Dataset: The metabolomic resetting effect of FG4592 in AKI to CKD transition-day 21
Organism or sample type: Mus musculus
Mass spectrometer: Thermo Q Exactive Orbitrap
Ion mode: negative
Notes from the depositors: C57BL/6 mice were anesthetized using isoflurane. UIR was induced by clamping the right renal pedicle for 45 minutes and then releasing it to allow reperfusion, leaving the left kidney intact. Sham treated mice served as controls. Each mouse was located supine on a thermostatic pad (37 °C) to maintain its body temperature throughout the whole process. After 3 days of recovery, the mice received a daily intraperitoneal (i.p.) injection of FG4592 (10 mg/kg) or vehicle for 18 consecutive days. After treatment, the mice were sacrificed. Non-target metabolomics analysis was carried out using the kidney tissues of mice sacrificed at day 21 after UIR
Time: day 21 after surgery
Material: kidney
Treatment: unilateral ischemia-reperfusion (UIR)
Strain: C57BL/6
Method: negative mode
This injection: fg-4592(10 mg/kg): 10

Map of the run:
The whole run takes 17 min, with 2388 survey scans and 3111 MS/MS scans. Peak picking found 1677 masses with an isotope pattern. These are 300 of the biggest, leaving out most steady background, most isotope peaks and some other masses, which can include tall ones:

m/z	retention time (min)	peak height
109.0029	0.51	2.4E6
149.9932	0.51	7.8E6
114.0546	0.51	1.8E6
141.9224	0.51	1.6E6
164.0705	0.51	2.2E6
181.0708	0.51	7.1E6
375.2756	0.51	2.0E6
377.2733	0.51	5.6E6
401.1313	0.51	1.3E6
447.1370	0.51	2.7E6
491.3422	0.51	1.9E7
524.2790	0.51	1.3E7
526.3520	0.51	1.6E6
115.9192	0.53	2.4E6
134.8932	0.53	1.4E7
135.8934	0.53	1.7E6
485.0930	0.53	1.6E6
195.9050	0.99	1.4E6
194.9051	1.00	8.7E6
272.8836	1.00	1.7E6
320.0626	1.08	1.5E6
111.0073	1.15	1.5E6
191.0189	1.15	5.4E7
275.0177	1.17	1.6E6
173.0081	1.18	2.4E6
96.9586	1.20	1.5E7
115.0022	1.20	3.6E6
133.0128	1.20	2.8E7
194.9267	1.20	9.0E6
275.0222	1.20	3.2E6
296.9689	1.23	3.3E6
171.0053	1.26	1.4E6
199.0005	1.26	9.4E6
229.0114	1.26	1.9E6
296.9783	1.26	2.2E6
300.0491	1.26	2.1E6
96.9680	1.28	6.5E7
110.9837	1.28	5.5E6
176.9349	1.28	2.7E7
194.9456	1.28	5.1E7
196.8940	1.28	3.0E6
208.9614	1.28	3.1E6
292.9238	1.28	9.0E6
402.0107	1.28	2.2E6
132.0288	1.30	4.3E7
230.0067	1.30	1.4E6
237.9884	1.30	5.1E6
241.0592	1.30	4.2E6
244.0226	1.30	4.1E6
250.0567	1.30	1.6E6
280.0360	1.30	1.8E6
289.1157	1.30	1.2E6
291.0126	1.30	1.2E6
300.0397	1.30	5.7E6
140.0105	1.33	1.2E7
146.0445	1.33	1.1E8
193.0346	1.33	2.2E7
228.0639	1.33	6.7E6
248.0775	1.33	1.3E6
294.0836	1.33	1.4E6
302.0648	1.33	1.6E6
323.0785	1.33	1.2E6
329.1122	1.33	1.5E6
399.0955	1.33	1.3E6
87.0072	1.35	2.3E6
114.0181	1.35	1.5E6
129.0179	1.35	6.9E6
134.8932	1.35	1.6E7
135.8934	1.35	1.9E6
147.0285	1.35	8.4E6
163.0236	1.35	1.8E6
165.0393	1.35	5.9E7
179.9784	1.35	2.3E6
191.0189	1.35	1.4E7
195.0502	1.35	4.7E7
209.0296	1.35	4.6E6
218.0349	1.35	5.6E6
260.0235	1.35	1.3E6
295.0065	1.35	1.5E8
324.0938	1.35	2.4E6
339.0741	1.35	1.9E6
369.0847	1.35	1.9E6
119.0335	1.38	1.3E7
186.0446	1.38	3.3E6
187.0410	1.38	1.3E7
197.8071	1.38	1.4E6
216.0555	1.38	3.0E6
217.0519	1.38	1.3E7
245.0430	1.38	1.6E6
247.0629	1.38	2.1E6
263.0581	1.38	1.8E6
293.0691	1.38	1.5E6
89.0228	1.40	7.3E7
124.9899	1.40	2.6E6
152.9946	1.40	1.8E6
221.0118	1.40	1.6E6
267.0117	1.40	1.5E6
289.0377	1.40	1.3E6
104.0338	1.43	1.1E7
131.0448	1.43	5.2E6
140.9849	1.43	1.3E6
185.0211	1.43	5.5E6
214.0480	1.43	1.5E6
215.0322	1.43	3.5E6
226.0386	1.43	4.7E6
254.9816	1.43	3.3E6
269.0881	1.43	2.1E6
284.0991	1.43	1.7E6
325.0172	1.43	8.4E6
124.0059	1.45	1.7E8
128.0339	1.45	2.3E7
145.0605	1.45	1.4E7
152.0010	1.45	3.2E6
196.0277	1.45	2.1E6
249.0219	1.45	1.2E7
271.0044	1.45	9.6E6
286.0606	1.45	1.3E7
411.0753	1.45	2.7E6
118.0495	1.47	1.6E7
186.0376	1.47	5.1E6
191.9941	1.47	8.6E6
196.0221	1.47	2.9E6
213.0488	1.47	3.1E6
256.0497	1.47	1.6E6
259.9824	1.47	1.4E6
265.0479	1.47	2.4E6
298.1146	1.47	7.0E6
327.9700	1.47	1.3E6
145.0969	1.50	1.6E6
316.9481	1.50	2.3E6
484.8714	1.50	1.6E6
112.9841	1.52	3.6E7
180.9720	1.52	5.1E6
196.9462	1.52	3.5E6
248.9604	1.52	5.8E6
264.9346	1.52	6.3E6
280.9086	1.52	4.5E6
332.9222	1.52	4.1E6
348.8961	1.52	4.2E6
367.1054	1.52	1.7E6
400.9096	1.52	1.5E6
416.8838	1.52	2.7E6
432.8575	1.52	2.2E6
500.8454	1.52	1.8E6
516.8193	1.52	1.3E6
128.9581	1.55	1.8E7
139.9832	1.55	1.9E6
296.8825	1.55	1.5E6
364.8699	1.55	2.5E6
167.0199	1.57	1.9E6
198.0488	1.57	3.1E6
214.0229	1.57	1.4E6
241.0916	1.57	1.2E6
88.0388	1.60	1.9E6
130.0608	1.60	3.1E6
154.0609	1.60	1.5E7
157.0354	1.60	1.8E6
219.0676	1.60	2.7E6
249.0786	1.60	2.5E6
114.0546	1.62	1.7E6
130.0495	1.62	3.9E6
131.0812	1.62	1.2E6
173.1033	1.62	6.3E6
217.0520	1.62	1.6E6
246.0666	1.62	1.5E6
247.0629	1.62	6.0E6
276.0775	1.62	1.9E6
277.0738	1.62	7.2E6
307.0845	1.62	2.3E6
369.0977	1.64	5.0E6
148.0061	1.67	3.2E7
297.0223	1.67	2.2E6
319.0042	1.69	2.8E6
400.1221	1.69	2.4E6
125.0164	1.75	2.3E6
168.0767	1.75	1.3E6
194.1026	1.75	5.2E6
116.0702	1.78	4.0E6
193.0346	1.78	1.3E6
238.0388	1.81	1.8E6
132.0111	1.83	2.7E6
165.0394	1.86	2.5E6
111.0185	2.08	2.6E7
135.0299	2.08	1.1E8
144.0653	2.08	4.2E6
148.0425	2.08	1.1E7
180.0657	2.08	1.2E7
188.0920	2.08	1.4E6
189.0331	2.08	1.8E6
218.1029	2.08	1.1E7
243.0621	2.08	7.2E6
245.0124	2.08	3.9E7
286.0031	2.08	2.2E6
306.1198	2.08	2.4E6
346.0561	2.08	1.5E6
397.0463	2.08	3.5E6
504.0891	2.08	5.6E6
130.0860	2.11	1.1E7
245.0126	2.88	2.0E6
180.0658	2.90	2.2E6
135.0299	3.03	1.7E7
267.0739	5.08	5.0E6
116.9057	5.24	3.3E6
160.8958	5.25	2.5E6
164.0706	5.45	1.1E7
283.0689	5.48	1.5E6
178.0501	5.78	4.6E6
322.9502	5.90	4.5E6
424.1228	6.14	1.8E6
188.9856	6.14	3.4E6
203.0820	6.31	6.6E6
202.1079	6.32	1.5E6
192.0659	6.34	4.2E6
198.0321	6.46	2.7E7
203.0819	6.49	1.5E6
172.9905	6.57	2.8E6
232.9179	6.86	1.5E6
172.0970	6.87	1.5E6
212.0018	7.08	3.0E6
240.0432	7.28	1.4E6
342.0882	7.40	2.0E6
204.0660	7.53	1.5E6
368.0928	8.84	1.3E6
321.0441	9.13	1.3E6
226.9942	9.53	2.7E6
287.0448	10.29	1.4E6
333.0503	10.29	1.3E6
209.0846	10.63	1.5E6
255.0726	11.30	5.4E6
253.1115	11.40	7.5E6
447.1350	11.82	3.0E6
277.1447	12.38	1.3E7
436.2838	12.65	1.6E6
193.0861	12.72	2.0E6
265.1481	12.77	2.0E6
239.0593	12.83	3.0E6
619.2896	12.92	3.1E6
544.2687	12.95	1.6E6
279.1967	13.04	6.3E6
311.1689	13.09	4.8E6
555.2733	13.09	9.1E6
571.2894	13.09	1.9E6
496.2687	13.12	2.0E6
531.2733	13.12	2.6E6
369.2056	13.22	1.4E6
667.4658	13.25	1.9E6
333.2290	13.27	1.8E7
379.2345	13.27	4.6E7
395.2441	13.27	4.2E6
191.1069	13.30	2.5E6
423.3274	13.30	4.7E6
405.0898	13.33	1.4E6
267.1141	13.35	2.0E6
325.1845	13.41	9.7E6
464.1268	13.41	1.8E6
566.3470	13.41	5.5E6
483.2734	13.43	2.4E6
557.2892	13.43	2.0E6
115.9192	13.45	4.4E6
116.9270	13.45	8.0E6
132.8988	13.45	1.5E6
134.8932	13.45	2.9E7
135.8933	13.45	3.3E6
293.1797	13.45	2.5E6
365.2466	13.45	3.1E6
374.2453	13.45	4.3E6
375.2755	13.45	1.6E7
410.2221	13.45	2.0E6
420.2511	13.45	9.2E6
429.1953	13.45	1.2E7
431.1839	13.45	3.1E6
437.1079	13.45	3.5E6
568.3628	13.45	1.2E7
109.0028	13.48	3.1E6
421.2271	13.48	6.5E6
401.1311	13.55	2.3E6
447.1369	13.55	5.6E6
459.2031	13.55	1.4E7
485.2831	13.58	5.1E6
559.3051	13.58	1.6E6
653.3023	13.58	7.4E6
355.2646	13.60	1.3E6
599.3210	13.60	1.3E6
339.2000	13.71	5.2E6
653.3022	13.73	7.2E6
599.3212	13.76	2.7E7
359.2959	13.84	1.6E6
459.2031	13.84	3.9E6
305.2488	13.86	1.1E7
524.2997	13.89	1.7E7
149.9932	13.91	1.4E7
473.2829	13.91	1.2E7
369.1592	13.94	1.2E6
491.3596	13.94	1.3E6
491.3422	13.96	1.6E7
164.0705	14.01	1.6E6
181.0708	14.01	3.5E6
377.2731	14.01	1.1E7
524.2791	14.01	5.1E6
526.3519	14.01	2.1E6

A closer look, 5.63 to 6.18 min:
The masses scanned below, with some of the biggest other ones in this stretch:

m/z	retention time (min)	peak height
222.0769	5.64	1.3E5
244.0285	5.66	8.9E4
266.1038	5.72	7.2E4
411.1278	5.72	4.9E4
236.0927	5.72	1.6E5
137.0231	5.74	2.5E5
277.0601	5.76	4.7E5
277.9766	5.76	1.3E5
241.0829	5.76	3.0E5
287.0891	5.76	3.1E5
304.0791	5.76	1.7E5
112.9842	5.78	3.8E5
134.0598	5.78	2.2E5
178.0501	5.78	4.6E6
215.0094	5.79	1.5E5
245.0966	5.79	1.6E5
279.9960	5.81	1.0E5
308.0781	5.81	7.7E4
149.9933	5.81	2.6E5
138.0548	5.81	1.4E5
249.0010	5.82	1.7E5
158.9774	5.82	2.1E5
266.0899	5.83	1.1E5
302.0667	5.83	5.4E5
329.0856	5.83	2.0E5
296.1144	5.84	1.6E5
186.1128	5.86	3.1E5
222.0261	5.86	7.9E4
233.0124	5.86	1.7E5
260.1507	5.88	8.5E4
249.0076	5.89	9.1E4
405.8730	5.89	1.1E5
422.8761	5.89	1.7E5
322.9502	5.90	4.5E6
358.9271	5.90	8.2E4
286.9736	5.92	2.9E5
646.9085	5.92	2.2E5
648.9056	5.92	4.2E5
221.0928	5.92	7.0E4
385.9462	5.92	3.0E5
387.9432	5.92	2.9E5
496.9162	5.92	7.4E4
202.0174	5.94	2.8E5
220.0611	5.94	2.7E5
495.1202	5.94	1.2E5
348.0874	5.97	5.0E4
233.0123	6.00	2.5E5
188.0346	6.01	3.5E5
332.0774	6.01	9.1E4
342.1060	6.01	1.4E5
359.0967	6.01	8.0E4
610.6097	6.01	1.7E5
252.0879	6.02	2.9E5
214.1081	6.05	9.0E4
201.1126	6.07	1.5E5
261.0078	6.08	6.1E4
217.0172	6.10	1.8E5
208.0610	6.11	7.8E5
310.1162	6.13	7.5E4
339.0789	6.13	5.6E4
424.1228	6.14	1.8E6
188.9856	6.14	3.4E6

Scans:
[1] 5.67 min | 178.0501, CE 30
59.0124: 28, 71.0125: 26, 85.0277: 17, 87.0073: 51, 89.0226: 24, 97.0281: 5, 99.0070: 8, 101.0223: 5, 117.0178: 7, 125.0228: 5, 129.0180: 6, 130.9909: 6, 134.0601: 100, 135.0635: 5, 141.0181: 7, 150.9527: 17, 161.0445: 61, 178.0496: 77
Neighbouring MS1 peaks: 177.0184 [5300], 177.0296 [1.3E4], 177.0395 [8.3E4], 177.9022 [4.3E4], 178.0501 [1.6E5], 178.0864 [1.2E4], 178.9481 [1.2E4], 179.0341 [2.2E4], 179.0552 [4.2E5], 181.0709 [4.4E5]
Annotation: Mass differences fit CO2 to 134.0601. Low-mass fragments fit 71.0125 C3H3O2-, 59.0124 C2H3O2-.

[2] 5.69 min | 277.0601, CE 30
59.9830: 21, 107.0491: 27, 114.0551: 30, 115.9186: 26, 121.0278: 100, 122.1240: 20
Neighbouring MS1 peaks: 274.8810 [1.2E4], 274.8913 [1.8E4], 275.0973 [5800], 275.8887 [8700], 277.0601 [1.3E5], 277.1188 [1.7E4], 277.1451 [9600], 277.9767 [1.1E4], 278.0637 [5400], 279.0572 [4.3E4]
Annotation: Tentative formulas, best first: C16H9N2O3- 0.23. Low-mass fragments fit 114.0551 C5H8NO2-.

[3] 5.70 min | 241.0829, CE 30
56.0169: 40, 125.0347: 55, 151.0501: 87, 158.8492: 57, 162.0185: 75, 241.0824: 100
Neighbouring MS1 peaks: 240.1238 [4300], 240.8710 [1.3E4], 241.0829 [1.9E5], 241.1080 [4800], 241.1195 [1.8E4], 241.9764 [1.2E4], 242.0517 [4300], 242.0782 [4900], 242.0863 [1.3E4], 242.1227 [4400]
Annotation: [M-H]- of C10H14N2O5; a weak lead is Thymidine, Cc1cn(C2CC(O)C(CO)O2)c(=O)[nH]c1=O or something close to it.
Peak assignments: 241.0824 = C10H13N2O5- precursor | 151.0501 = C7H7N2O2- | 125.0347 = C5H5N2O2-
Structure candidates for C10H14N2O5 [M-H]-, most likely first: Thymidine, Cc1cn(C2CC(O)C(CO)O2)c(=O)[nH]c1=O 0.48 | something else 0.52

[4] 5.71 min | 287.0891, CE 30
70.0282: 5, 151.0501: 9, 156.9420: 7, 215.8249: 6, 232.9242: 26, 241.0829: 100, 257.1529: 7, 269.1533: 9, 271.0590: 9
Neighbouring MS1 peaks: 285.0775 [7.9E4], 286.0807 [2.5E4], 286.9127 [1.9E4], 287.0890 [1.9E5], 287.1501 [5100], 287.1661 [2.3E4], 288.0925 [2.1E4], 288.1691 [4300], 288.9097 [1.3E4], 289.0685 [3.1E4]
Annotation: The ion is C11H15N2O7-. This scan alone may not settle the call.

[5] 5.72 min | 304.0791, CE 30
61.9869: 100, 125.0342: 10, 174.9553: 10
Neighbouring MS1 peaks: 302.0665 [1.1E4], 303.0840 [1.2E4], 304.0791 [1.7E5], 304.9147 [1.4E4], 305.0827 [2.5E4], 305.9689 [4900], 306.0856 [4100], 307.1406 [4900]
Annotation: Appears at about the same time as scan 4, and the two masses fit one molecule, C10H14N2O5, as [M+HCOO]- there and [M+NO3]- here. Without that clue: Best ion formula, uncertain: C13H15NNaO6-. Another ion of the same compound would help confirm this.

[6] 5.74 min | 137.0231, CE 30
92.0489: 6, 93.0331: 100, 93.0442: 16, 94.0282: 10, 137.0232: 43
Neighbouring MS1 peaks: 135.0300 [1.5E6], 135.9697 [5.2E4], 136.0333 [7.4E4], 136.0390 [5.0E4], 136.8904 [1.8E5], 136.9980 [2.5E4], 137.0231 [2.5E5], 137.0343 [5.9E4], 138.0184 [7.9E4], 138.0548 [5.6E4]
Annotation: Tentative formulas, best first: C7H5O3- 0.91. If right, neutral C7H6O3, [M-H]-. Mass differences fit CO2 to 93.0331. The spectrum may be mixed.

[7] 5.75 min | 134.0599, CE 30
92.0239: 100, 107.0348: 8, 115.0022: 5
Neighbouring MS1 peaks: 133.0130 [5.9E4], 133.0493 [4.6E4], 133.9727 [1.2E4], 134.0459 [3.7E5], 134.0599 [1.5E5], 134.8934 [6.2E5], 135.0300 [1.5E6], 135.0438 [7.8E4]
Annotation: Best ion formula, uncertain: C8H8NO-. The spectrum may be mixed.

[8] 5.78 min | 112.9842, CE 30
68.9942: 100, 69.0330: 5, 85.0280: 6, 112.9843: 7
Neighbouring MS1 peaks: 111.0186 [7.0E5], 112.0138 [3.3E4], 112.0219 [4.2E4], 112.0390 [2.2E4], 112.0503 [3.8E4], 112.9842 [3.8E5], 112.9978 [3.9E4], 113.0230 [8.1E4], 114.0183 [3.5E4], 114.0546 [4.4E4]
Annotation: Likely Trifluoroacetic acid, O=C(O)C(F)(F)F (C2HF3O2, [M-H]-). Class: Carboxylic acids and derivatives.
Peak assignments: 112.9843 = C2F3O2- precursor | 68.9942 = CF3-
Structure candidates for C2HF3O2 [M-H]-, most likely first: Trifluoroacetic acid, O=C(O)C(F)(F)F 0.82 | something else 0.18

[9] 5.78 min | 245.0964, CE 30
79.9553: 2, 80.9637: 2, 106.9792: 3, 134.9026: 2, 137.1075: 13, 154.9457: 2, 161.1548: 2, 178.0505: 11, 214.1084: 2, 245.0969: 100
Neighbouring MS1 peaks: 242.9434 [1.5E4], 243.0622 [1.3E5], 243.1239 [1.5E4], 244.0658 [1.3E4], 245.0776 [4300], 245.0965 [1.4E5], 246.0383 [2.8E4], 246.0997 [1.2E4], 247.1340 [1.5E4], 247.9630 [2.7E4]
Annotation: Tentative formulas, best first: C10H17N2O3S- 0.12. Low-mass fragments fit 137.1075 C8H13N2-.

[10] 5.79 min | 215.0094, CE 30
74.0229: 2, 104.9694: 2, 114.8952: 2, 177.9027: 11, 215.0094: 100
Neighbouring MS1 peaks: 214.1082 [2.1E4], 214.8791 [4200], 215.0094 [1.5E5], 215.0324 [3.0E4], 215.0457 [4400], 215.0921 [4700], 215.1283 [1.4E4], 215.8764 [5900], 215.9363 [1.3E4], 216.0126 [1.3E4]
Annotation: Reads as inorganic or metal-containing ion.

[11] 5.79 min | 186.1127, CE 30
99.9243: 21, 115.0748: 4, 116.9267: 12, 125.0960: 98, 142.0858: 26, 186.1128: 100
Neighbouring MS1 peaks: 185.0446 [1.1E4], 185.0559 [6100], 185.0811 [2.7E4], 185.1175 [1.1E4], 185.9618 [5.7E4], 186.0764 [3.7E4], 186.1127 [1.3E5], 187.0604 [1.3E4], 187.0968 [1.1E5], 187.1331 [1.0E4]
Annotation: Tentatively 9-amino-9-oxononanoic acid, NC(=O)CCCCCCCC(=O)O (C9H17NO3, [M-H]-). This scan alone may not settle the call.
Peak assignments: 186.1128 = C9H16NO3- precursor | 142.0858 = C7H12NO2- | 125.0960 = C8H13O- | 115.0748 = C6H11O2-
Structure candidates for C9H17NO3 [M-H]-, most likely first: 9-amino-9-oxononanoic acid, NC(=O)CCCCCCCC(=O)O 0.56 | 8-amino-2-methyl-8-oxooctanoic acid, CC(CCCCCC(N)=O)C(=O)O 0.04 | something else 0.40

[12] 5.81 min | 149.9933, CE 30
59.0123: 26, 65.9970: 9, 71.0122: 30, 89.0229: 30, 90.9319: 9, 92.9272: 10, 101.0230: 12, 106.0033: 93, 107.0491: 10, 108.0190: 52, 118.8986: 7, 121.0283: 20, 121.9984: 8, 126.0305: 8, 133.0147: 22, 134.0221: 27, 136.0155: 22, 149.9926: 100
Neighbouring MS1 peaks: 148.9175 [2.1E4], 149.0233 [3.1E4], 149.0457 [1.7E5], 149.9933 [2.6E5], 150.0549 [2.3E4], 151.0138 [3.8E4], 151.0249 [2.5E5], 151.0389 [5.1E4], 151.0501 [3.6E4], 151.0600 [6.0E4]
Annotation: Mass differences fit CO2 to 106.0033. Low-mass fragments fit 89.0229 C3H5O3-, 71.0122 C3H3O2-, 59.0123 C2H3O2-. Often a marker: 89.0229 (lactate); isomers are possible.

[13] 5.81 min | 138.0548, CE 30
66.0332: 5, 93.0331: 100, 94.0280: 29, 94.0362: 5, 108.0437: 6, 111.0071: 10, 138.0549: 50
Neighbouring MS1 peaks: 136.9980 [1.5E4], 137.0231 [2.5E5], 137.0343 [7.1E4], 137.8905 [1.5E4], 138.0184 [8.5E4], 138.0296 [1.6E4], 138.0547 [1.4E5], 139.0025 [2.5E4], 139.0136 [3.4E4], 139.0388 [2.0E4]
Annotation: Ion C7H8NO2-, likely [M-H]- of C7H9NO2; structure open. The spectrum may be mixed.
Peak assignments: 138.0549 = C7H8NO2- precursor | 108.0437 = C6H6NO- | 94.0280 = C5H4NO- | 93.0331 = C6H5O- | 66.0332 = C4H4N-
Structure candidates for C7H9NO2 [M-H]-, most likely first: 3,4-Dihydroxybenzylamine, NCc1ccc(O)c(O)c1 0.10 | something else 0.90

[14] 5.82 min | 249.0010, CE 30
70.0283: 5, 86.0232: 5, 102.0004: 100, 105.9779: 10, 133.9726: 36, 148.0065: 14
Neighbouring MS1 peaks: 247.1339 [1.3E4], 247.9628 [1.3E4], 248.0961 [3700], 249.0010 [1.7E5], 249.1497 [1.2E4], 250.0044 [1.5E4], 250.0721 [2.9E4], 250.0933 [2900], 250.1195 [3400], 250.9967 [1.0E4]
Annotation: Tentative formulas, best first: C7H9N2O4S2- 0.42.

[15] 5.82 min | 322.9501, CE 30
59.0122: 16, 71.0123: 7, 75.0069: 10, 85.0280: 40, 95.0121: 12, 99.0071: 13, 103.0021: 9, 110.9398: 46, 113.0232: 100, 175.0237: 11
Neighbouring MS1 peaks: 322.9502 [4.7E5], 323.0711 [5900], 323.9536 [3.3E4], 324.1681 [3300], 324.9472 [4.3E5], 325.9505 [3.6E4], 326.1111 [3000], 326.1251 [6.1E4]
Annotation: [M-H]- of C8H11Cl3O7; a weak lead is Urochloralic acid, O=C(O)C1OC(OCC(Cl)(Cl)Cl)C(O)C(O)C1O or something close to it. Class: Organooxygen compounds.
Peak assignments: 175.0237 = C6H7O6- | 113.0232 = C5H5O3- | 110.9398 = C2HCl2O- | 103.0021 = C3H3O4- | 99.0071 = C4H3O3- | 95.0121 = C5H3O2- | 85.0280 = C4H5O2- | 75.0069 = C2H3O3- | 71.0123 = C3H3O2- | 59.0122 = C2H3O2-
Structure candidates for C8H11Cl3O7 [M-H]-, most likely first: Urochloralic acid, O=C(O)C1OC(OCC(Cl)(Cl)Cl)C(O)C(O)C1O 0.33 | O=C(O)C1OC(OC(Cl)(Cl)CCl)C(O)C(O)C1O 0.12 | O=C(O)C1OC(OC(Cl)C(Cl)Cl)C(O)C(O)C1O (in silico) 0.05 | something else 0.50

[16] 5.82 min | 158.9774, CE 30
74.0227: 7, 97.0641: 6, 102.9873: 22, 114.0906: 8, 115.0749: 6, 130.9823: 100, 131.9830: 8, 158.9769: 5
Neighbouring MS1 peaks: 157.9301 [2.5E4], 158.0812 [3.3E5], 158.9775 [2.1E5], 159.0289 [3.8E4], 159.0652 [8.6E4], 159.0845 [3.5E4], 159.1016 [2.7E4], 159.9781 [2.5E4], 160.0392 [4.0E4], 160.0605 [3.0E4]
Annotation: Probably not a sample metabolite as such: magnesium adduct ion, MgC3H3O6-.

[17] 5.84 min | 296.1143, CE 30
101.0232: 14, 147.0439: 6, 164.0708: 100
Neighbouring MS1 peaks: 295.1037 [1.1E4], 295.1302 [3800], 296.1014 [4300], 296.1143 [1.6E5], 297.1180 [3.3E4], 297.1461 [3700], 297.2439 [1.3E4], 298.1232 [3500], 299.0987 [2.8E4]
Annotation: Ion C14H18NO6-, likely [M-H]- of C14H19NO6; structure open. Class: Carboxylic acids and derivatives.
Peak assignments: 164.0708 = C9H10NO2- | 147.0439 = C9H7O2- | 101.0232 = C4H5O3-

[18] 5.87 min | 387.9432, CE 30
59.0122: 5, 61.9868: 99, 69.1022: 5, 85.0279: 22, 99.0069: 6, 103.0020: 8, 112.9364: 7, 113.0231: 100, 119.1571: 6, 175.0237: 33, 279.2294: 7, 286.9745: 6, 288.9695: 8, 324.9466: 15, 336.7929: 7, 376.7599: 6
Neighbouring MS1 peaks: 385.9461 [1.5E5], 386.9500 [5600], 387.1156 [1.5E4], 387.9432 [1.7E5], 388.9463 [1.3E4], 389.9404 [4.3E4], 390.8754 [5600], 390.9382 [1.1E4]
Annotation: Low-mass fragments fit 113.0231 C5H5O3-, 103.0020 C3H3O4-, 59.0122 C2H3O2-. Often a marker: 113.0231 (hexuronic acid or hexose fragment); isomers are possible.

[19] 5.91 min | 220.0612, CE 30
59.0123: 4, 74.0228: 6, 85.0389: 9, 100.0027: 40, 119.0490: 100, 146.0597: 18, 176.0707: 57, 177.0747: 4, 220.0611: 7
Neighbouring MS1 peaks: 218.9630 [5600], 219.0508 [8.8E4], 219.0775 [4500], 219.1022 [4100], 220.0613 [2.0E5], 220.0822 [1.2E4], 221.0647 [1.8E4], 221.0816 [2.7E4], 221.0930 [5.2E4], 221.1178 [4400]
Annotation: The ion is C11H10NO4-.
Peak assignments: 220.0611 = C11H10NO4- precursor | 176.0707 = C10H10NO2- | 146.0597 = C9H8NO- | 119.0490 = C8H7O- | 100.0027 = C3H2NO3- | 74.0228 = C2H4NO2- | 59.0123 = C2H3O2-

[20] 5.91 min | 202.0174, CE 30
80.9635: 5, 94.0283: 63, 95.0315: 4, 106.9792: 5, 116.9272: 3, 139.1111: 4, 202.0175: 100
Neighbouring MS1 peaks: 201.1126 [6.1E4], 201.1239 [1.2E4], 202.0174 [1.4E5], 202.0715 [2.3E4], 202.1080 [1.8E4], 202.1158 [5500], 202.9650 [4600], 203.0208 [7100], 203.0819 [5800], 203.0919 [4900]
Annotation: Ion C7H8NO4S-, likely [M-H]- of C7H9NO4S; structure open.
Peak assignments: 202.0175 = C7H8NO4S- precursor | 106.9792 = C2H3O3S- | 94.0283 = C5H4NO- | 80.9635 = HO3S-

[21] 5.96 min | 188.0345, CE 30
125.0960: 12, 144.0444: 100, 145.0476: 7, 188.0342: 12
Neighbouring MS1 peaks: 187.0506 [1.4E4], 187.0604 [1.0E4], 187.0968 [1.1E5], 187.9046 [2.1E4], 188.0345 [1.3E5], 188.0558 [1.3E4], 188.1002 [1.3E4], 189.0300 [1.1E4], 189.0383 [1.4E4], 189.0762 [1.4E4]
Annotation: Ion C10H6NO3-, likely [M-H]- of C10H7NO3; structure open. This scan alone may not settle the call.
Peak assignments: 188.0342 = C10H6NO3- precursor | 144.0444 = C9H6NO-
Structure candidates for C10H7NO3 [M-H]-, most likely first: Kynurenic acid, O=C(O)c1cc(=O)c2ccccc2[nH]1 0.14 | O=C(O)c1cc2ccccc2[nH]c1=O 0.03 | something else 0.83

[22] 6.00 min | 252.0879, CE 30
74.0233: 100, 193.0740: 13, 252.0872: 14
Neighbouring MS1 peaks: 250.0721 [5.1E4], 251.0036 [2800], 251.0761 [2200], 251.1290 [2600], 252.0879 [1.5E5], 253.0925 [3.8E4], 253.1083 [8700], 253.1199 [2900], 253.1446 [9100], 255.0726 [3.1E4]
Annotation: The ion is C12H14NO5-.
Peak assignments: 252.0872 = C12H14NO5- precursor | 74.0233 = C2H4NO2-

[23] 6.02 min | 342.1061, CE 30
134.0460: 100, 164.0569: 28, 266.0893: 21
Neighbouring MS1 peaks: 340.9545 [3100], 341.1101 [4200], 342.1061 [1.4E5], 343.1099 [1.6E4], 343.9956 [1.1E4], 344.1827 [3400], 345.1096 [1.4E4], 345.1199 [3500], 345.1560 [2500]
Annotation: Best ion formula, uncertain: C12H16N5O7-.
Peak assignments: 164.0569 = C6H6N5O- | 134.0460 = C5H4N5-

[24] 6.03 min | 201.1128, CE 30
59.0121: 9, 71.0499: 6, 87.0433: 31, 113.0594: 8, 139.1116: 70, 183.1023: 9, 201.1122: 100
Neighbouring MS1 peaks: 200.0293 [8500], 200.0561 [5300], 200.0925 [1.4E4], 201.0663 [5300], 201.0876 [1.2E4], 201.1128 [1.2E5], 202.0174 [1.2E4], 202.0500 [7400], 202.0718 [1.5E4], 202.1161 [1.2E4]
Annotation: Ion C10H17O4-, likely [M-H]- of C10H18O4; structure open. Class: Fatty Acyls.
Peak assignments: 201.1122 = C10H17O4- precursor | 183.1023 = C10H15O3- | 139.1116 = C9H15O- | 113.0594 = C6H9O2- | 87.0433 = C4H7O2- | 71.0499 = C4H7O- | 59.0121 = C2H3O2-
Structure candidates for C10H18O4 [M-H]-, most likely first: Sebacic acid, O=C(O)CCCCCCCCC(=O)O 0.26 | 2,2,5,5-tetramethylhexanedioic acid, CC(C)(CCC(C)(C)C(=O)O)C(=O)O 0.05 | 5-ethyl-2,2-dimethylhexanedioic acid, CCC(CCC(C)(C)C(=O)O)C(=O)O 0.04 | 2,2-dimethyl-4-propan-2-ylpentanedioic acid, CC(C)C(CC(C)(C)C(=O)O)C(=O)O 0.04 | 2-ethyl-3-methylheptanedioic acid, CCC(C(=O)O)C(C)CCCC(=O)O 0.04 | something else 0.57

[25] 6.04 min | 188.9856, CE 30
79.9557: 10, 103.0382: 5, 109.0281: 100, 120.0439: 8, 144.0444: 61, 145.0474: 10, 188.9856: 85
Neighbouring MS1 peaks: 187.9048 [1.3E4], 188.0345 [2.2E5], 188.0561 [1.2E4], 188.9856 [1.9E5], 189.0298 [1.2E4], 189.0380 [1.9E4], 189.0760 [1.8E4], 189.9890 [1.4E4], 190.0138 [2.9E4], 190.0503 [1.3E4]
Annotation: Ion C6H5O5S-, likely [M-H]- of C6H6O5S; structure open. Class: Organic sulfuric acids and derivatives.
Peak assignments: 188.9856 = C6H5O5S- precursor | 109.0281 = C6H5O2-
Structure candidates for C6H6O5S [M-H]-, most likely first: Pyrocatechol sulfate, O=S(=O)(O)Oc1ccccc1O 0.17 | resorcinol sulfate, O=S(=O)(O)Oc1cccc(O)c1 0.04 | something else 0.79

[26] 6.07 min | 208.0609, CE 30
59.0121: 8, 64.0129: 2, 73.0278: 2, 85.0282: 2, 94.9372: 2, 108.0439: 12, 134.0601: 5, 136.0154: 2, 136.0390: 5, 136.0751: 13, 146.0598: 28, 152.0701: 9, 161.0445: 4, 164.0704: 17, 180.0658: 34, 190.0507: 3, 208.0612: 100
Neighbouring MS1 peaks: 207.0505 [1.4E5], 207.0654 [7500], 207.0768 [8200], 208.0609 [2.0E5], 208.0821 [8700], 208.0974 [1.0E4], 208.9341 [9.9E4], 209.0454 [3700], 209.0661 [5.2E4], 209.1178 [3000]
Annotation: Ion C10H10NO4-, likely [M-H]- of C10H11NO4; structure open.
Peak assignments: 208.0612 = C10H10NO4- precursor | 180.0658 = C9H10NO3- | 164.0704 = C9H10NO2- | 152.0701 = C8H10NO2- | 146.0598 = C9H8NO- | 136.0751 = C8H10NO- | 136.0390 = C7H6NO2- | 134.0601 = C8H8NO- | 108.0439 = C6H6NO- | 85.0282 = C4H5O2- | 73.0278 = C3H5O2- | 59.0121 = C2H3O2-

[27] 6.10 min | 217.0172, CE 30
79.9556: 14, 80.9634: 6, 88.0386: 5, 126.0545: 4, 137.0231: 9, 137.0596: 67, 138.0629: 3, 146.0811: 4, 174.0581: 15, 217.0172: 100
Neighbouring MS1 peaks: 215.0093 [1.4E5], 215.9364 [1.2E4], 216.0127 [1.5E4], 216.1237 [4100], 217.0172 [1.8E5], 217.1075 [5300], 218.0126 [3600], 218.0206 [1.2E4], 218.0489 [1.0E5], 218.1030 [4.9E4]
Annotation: Ion C8H9O5S-, likely [M-H]- of C8H10O5S; structure open.
Peak assignments: 217.0172 = C8H9O5S- precursor | 137.0596 = C8H9O2- | 137.0231 = C7H5O3- | 80.9634 = HO3S-
Structure candidates for C8H10O5S [M-H]-, most likely first: 2-methoxy-4-methylphenol sulfate, COc1cc(C)ccc1OS(=O)(=O)O 0.12 | (5-ethyl-2-hydroxyphenyl)oxidanesulfonic acid, CCc1ccc(O)c(OS(=O)(=O)O)c1 0.10 | Tyrosol 4-sulfate, O=S(=O)(O)Oc1ccc(CCO)cc1 0.04 | (4-ethyl-2-hydroxyphenyl) hydrogen sulfate, CCc1ccc(OS(=O)(=O)O)c(O)c1 (in silico) 0.03 | something else 0.71

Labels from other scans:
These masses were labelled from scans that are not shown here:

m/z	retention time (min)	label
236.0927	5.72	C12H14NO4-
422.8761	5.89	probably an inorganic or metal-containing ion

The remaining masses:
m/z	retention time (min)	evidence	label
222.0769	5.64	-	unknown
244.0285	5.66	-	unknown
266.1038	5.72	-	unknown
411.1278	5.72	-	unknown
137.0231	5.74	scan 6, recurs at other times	unknown (perhaps background, or a peak's tail)
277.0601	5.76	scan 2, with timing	probably [M+Cl]- of the molecule that gives 287.0891 (C10H14N2O5)
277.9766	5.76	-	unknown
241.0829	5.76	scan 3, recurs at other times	tentatively Thymidine or an isomer, C10H14N2O5 [M-H]- (perhaps background, or a peak's tail)
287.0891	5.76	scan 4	probably C11H15N2O7-, which with 277.0601 fits [M+HCOO]- of C10H14N2O5
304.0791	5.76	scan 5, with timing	tentatively C13H15NNaO6-, though it may just be [M+NO3]- of the molecule that gives 287.0891 (C10H14N2O5)
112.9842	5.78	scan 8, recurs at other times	likely Trifluoroacetic acid, C2HF3O2 [M-H]-, usually a lab contaminant (perhaps background, or a peak's tail)
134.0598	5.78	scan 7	tentatively C8H8NO- (the spectrum may be mixed)
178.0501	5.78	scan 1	unknown
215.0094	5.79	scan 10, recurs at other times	probably an inorganic or metal-containing ion (perhaps background, or a peak's tail)
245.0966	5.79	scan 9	unknown
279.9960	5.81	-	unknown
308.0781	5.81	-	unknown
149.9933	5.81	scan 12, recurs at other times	unknown (perhaps background, or a peak's tail)
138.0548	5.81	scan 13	probably C7H9NO2 [M-H]- (the spectrum may be mixed)
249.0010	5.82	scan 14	unknown
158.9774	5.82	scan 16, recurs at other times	probably a magnesium adduct ion (perhaps background, or a peak's tail)
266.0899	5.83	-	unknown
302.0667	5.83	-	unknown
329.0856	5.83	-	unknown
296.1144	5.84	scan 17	probably C14H19NO6 [M-H]-
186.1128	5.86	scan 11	tentatively 9-amino-9-oxononanoic acid, C9H17NO3 [M-H]-
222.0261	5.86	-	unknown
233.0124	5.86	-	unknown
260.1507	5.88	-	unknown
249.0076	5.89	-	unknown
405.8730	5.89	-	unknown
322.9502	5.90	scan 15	tentatively Urochloralic acid or an isomer, C8H11Cl3O7 [M-H]-
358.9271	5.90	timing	probably [M+Cl]- of the molecule that gives 322.9502 (tentatively Urochloralic acid or an isomer)
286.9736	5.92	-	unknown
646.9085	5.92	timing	probably [2M-H]- of the molecule that gives 322.9502 (tentatively Urochloralic acid or an isomer)
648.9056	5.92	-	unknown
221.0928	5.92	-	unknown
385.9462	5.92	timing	probably [M+NO3]- of the molecule that gives 322.9502 (tentatively Urochloralic acid or an isomer)
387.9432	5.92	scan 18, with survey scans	probably an isotope peak of 385.9462
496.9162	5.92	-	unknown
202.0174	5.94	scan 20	probably C7H9NO4S [M-H]-
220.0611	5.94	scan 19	C11H10NO4-
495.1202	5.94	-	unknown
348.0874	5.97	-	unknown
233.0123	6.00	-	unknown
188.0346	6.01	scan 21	probably C10H7NO3 [M-H]-
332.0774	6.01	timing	probably [M+Cl]- of the molecule that gives 342.1060 (tentatively C11H15N5O5)
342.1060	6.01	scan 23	tentatively C12H16N5O7-, which with 332.0774 and 359.0967 fits [M+HCOO]- of C11H15N5O5
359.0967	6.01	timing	probably [M+NO3]- of the molecule that gives 342.1060 (tentatively C11H15N5O5)
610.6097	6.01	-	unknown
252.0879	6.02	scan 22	C12H14NO5-
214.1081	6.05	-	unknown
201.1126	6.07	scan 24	probably C10H18O4 [M-H]-
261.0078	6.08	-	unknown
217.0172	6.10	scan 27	probably C8H10O5S [M-H]-
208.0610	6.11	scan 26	probably C10H11NO4 [M-H]-
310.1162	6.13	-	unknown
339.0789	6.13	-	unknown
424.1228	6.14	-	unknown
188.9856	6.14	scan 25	probably C6H6O5S [M-H]-

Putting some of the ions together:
- At 5.76 min, 2 masses probably come from one molecule, C10H14N2O5: 287.0891 [M+HCOO]- and 277.0601 [M+Cl]-.
- At 5.90 min, 4 masses probably come from one molecule, tentatively Urochloralic acid or an isomer (C8H11Cl3O7): 322.9502 [M-H]-, 358.9271 [M+Cl]-, 385.9462 [M+NO3]- and 646.9085 [2M-H]-.
- At 6.01 min, 3 masses probably come from one molecule, C11H15N5O5: 342.1060 [M+HCOO]-, 332.0774 [M+Cl]- and 359.0967 [M+NO3]-.